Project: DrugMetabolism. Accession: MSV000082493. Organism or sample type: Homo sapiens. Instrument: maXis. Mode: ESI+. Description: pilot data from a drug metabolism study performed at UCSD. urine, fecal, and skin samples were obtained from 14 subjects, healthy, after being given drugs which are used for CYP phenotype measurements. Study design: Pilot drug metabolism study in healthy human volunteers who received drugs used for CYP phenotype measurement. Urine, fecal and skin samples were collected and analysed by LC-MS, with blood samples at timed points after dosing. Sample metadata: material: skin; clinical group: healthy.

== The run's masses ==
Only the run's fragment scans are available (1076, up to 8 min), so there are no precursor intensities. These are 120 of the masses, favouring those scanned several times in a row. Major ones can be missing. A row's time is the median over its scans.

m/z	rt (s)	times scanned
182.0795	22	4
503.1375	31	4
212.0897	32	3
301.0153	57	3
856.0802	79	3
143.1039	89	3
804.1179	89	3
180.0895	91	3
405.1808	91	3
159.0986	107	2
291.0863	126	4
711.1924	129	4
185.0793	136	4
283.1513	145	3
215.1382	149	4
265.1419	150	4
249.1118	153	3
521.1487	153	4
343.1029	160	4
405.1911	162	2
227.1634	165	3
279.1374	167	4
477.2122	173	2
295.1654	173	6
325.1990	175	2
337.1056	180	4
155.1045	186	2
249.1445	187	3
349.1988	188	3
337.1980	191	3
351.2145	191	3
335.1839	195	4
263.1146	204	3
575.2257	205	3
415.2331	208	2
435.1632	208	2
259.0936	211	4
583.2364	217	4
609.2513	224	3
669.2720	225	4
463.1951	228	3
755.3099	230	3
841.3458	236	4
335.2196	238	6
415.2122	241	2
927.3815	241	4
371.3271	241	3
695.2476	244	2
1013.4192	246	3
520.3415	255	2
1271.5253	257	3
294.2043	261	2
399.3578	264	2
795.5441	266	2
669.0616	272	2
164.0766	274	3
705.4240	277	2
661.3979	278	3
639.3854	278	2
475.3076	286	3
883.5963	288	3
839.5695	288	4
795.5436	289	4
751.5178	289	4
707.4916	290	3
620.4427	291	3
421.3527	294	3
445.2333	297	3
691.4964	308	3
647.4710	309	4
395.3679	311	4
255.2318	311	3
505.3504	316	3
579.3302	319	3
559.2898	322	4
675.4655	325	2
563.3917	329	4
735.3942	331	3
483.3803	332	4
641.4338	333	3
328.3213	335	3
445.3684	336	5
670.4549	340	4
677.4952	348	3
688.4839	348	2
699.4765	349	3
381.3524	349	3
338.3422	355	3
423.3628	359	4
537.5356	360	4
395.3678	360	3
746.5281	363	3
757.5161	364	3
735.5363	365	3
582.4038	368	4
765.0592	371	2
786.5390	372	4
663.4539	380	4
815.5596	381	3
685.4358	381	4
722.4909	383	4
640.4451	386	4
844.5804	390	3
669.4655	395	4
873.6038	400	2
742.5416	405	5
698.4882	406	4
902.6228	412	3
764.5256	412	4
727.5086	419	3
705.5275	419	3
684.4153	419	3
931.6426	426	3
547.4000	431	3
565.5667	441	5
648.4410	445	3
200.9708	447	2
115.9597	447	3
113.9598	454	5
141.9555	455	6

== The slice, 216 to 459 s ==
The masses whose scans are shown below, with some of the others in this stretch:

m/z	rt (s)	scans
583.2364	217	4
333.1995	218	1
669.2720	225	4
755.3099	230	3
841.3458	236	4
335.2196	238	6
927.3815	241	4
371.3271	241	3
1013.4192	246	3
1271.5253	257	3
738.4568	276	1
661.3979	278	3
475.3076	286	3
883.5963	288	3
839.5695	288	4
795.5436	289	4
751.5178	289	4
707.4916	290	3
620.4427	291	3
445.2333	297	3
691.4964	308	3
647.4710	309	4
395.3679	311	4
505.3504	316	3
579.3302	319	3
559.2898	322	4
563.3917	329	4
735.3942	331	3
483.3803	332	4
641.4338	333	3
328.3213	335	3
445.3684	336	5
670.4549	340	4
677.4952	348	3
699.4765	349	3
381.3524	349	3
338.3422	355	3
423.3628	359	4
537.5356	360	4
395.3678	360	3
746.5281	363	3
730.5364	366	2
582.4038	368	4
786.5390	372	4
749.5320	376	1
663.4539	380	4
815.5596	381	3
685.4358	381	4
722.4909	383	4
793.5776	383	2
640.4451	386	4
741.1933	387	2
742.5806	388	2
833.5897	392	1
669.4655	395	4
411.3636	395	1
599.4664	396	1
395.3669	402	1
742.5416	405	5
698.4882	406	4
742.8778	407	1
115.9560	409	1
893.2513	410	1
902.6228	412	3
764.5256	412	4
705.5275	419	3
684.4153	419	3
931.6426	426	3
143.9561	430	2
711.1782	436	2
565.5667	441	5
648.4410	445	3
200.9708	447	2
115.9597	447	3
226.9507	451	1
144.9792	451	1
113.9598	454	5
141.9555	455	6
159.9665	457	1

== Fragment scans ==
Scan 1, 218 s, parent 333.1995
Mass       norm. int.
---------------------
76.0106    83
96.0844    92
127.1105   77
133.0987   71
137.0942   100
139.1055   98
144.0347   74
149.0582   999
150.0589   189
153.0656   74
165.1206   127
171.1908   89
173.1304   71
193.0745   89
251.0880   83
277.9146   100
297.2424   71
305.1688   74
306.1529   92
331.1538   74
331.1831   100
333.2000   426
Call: Best ion formula, uncertain: C18H30NaO4+. This ion alone may not settle the call.
Peaks:
- m/z 333.2000 C18H30NaO4+ precursor
- m/z 305.1688 C16H26NaO4+ (loss of C2H4)
- m/z 127.1105 C8H15O+

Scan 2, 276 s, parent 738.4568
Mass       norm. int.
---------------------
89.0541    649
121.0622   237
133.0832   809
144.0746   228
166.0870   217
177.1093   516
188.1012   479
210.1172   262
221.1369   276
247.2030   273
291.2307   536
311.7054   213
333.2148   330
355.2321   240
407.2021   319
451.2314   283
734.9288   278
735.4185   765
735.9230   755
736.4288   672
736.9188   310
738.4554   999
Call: Fragments with one fitting formula: 144.0746 C5H10N3O2+.

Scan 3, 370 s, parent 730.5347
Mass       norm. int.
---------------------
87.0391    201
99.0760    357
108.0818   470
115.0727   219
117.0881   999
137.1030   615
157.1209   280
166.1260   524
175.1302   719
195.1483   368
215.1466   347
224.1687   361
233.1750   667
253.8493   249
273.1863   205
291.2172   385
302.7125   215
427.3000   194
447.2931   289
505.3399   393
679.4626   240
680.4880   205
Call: Fragments with one fitting formula: 108.0818 C7H10N+.

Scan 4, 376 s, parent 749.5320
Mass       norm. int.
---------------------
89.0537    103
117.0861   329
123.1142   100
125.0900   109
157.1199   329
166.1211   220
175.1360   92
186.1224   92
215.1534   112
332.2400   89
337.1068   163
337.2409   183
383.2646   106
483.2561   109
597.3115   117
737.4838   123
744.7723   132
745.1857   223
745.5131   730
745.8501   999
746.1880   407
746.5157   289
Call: Best ion formula, uncertain: C40H78O10P+. Some main peaks are unassigned, so the spectrum may be mixed.

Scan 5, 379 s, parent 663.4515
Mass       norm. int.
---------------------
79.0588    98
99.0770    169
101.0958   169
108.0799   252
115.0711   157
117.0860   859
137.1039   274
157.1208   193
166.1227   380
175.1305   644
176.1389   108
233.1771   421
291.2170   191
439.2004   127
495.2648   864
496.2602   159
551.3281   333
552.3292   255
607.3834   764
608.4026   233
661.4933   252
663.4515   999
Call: Ion C42H64O4P+, likely [M+H]+ of C42H63O4P; structure open.

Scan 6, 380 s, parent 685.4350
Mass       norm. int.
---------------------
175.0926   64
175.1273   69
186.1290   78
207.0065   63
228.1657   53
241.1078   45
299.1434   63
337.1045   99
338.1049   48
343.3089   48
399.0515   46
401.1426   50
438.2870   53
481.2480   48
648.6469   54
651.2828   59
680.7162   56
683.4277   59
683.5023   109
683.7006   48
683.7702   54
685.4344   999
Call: Appears at about the same time as scan 5, and together they fit one molecule, C42H63O4P, as [M+H]+ there and [M+Na]+ here. The ion is then C42H63NaO4P+.

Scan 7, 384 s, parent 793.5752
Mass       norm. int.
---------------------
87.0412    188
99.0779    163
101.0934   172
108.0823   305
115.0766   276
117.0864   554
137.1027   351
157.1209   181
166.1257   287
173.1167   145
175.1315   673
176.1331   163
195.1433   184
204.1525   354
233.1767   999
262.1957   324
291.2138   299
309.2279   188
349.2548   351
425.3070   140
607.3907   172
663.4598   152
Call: Best ion formula, uncertain: C46H82O8P+. This ion alone may not settle the call.

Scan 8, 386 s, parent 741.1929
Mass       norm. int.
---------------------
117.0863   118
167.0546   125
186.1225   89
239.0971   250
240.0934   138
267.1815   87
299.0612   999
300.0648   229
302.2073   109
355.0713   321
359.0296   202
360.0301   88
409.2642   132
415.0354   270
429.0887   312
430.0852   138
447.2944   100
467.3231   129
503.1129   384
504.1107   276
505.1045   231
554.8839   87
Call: Likely siloxane background ion. This scan alone may not settle the call.

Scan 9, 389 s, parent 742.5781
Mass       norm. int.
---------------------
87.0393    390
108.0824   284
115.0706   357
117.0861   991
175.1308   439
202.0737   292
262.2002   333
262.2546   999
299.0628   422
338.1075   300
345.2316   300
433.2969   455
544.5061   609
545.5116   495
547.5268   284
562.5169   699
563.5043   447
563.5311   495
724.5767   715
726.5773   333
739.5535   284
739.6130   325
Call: Likely the lipid HexCer 36:2;O3 (C42H79NO9, [M+H]+).

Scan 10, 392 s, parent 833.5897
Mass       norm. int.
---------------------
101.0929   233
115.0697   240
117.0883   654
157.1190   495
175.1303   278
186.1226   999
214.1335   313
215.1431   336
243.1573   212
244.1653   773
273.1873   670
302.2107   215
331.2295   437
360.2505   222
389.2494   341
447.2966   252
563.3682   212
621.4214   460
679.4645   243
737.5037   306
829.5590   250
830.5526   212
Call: Tentatively the lipid PC 40:7 (C48H82NO8P, [M+H]+). The selected precursor is its M+1 isotope peak.

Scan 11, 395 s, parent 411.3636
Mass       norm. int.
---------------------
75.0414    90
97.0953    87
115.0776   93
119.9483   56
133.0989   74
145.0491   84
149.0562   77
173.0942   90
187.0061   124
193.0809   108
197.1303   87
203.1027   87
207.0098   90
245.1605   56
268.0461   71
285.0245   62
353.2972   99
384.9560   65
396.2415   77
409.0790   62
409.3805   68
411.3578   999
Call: Best ion formula, uncertain: C29H47O+. This scan alone may not settle the call.

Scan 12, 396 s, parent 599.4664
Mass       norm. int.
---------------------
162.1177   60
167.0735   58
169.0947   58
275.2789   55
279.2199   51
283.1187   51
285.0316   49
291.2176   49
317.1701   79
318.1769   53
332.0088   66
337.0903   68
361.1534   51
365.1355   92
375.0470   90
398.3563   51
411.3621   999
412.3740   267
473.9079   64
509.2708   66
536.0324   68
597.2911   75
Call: Best ion formula, uncertain: C38H63O5+. This scan alone may not settle the call.
Possible structures for C38H62O5 [M+H]+ (probability):
- CCC(CCC(C)C1CCC2C3C(=O)C=C4CC(OC(=O)CCCCCCCC(=O)O)CCC4(C)C3CCC12C)C(C)C (in silico): 0.10
- something else: 0.90
Peaks:
- m/z 411.3621 C29H47O+
- m/z 317.1701 C19H25O4+
- m/z 291.2176 C15H31O5+

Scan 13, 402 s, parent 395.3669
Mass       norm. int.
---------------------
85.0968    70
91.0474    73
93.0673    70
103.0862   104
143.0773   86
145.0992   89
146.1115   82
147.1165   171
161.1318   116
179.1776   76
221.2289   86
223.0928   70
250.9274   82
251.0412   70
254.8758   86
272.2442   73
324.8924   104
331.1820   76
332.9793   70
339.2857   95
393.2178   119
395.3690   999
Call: Best ion formula, uncertain: C29H47+. This scan alone may not settle the call.

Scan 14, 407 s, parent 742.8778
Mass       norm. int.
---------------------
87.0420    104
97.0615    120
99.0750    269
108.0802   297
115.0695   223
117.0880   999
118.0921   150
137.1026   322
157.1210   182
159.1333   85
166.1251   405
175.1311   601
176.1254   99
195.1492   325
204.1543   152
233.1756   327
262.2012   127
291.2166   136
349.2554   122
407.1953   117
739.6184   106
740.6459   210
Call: Fragments with one fitting formula: 87.0420 C4H7O2+.

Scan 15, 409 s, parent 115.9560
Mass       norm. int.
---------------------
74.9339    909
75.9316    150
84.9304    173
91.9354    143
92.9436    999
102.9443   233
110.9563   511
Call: Likely inorganic or metal-containing ion.

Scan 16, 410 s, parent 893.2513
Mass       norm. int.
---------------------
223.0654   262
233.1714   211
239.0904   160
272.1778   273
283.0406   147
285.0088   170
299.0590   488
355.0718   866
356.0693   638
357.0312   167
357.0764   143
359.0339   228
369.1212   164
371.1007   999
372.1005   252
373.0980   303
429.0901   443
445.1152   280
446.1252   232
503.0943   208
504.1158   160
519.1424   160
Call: Likely siloxane background ion. This scan alone may not settle the call.

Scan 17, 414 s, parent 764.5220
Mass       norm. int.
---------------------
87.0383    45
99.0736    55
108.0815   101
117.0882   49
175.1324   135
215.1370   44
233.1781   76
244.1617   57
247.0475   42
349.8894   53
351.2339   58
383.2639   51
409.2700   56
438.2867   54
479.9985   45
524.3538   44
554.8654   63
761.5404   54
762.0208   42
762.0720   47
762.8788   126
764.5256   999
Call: Ion formula C43H75NO8P+; adduct and structure open. This scan alone may not settle the call.

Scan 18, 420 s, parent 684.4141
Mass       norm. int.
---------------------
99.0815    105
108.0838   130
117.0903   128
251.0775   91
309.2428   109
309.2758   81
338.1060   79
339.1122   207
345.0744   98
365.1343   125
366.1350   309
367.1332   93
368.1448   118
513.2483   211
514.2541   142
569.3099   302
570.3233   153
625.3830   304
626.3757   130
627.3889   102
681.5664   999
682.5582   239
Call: Fragments with one fitting formula: 99.0815 C6H11O+.

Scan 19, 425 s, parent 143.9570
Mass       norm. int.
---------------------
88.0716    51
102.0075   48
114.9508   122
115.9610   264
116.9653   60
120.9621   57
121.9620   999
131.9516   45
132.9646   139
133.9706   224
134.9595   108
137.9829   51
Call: Likely inorganic or metal-containing ion.

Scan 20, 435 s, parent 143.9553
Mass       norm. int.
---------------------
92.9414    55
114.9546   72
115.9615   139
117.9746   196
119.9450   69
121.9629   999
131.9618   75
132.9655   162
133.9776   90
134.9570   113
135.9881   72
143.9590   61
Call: Likely inorganic or metal-containing ion.

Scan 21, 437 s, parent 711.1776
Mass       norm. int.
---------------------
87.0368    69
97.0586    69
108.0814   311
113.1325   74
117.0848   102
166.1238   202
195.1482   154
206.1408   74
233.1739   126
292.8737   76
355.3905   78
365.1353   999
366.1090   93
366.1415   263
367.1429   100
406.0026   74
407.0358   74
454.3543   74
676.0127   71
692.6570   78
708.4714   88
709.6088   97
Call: Fragments with one fitting formula: 113.1325 C8H17+, 108.0814 C7H10N+.

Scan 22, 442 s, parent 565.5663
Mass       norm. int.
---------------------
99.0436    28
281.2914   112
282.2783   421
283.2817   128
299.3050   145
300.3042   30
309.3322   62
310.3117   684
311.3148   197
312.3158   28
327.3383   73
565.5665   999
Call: Likely N-[2-(hexadecanoylamino)ethyl]octadecanamide, CCCCCCCCCCCCCCCCCC(=O)NCCNC(=O)CCCCCCCCCCCCCCC or a close isomer (C36H72N2O2, [M+H]+). Class: Fatty Acyls.
Peaks:
- m/z 565.5665 C36H73N2O2+ precursor
- m/z 327.3383 C20H43N2O+
- m/z 310.3117 C20H40NO+
- m/z 299.3050 C18H39N2O+
- m/z 282.2783 C18H36NO+
- m/z 281.2914 C18H37N2+
- m/z 99.0436 C5H7O2+

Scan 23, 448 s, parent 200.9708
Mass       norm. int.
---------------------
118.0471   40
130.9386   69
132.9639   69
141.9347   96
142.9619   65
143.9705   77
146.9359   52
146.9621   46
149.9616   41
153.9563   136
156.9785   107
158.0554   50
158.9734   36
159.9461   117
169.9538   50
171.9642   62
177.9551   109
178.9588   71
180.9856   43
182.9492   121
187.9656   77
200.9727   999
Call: Likely inorganic or metal-containing ion. This scan alone may not settle the call.

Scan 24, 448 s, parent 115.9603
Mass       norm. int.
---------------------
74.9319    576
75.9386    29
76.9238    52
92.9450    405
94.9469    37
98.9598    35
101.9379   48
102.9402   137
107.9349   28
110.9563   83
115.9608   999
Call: Likely inorganic or metal-containing ion.

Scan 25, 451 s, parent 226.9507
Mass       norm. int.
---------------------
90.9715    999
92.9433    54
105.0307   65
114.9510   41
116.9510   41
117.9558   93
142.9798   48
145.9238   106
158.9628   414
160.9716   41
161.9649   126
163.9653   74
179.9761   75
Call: Likely salt cluster ion.

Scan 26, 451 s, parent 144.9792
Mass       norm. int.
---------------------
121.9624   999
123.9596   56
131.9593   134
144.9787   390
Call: Likely inorganic or metal-containing ion.

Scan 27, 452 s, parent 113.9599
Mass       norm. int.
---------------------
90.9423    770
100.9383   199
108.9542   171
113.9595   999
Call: Likely inorganic or metal-containing ion.

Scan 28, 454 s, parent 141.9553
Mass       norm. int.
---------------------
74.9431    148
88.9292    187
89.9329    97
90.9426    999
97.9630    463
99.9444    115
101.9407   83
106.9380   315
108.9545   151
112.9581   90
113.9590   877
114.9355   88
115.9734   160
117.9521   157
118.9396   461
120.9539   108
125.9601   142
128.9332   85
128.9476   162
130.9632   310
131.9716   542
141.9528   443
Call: Likely inorganic or metal-containing ion.

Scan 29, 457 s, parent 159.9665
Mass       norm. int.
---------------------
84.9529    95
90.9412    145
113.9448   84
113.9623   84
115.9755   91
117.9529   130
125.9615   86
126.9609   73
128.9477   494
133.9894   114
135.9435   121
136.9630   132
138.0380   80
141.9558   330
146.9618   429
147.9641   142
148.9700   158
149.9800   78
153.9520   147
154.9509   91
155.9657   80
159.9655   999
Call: Likely inorganic or metal-containing ion. This scan alone may not settle the call.

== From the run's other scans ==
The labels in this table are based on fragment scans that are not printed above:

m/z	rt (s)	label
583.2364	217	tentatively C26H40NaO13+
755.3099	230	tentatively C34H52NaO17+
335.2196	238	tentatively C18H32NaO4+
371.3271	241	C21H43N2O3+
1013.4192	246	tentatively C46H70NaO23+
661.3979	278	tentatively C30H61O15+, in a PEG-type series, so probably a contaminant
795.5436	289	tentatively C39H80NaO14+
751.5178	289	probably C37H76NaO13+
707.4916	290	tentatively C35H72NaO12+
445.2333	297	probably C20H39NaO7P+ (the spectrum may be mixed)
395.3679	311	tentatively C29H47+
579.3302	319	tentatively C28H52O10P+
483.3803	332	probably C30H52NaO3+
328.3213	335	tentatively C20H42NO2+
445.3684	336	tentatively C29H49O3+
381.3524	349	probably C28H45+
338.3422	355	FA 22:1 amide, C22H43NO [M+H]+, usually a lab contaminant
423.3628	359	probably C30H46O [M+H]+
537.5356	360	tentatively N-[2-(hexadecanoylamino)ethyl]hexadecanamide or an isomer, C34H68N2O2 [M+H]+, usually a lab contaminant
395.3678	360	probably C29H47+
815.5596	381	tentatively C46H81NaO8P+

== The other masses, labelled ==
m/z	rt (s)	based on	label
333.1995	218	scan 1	tentatively C18H30NaO4+
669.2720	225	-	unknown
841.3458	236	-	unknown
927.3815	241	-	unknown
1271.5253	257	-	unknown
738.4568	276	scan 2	unknown
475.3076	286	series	probably a PEG-type polymer or detergent, in a series with steps of C2H4O
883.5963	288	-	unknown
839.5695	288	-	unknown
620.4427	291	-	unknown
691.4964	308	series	probably a PEG-type polymer or detergent, in a series with steps of C2H4O
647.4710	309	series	probably a PEG-type polymer or detergent, in a series with steps of C2H4O
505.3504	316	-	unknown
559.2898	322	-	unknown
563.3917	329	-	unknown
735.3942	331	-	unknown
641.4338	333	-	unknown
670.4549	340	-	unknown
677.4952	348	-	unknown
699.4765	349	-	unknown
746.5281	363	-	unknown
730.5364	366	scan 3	unknown
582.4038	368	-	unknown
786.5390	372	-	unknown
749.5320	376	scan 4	tentatively C40H78O10P+ (the spectrum may be mixed)
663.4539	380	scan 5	probably C42H63O4P [M+H]+
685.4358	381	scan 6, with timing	probably [M+Na]+ of the molecule that gives 663.4539 (C42H63O4P)
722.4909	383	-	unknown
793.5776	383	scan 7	tentatively C46H82O8P+
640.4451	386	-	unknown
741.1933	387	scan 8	probably a siloxane background ion
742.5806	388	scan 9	likely HexCer 36:2;O3, C42H79NO9 [M+H]+
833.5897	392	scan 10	perhaps an isotope peak of C48H83NO8P+
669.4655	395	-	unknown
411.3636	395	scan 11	tentatively C29H47O+
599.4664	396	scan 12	tentatively C38H63O5+
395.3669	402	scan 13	tentatively C29H47+
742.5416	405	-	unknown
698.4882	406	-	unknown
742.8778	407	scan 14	unknown
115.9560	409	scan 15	probably an inorganic or metal-containing ion
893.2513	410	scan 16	probably a siloxane background ion
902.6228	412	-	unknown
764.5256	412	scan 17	probably C43H75NO8P+
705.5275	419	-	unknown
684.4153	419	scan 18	unknown
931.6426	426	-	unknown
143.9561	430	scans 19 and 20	probably an inorganic or metal-containing ion
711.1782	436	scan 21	unknown
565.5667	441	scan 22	likely N-[2-(hexadecanoylamino)ethyl]octadecanamide or an isomer, C36H72N2O2 [M+H]+, usually a lab contaminant
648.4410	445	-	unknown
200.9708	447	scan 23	probably an inorganic or metal-containing ion
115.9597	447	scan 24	probably an inorganic or metal-containing ion
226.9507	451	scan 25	probably a salt cluster ion
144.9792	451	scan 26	probably an inorganic or metal-containing ion
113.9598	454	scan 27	probably an inorganic or metal-containing ion
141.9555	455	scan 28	probably an inorganic or metal-containing ion
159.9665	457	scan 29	probably an inorganic or metal-containing ion

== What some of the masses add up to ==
- At 380 s, 2 masses probably come from one molecule, C42H63O4P: 663.4539 [M+H]+ and 685.4358 [M+Na]+.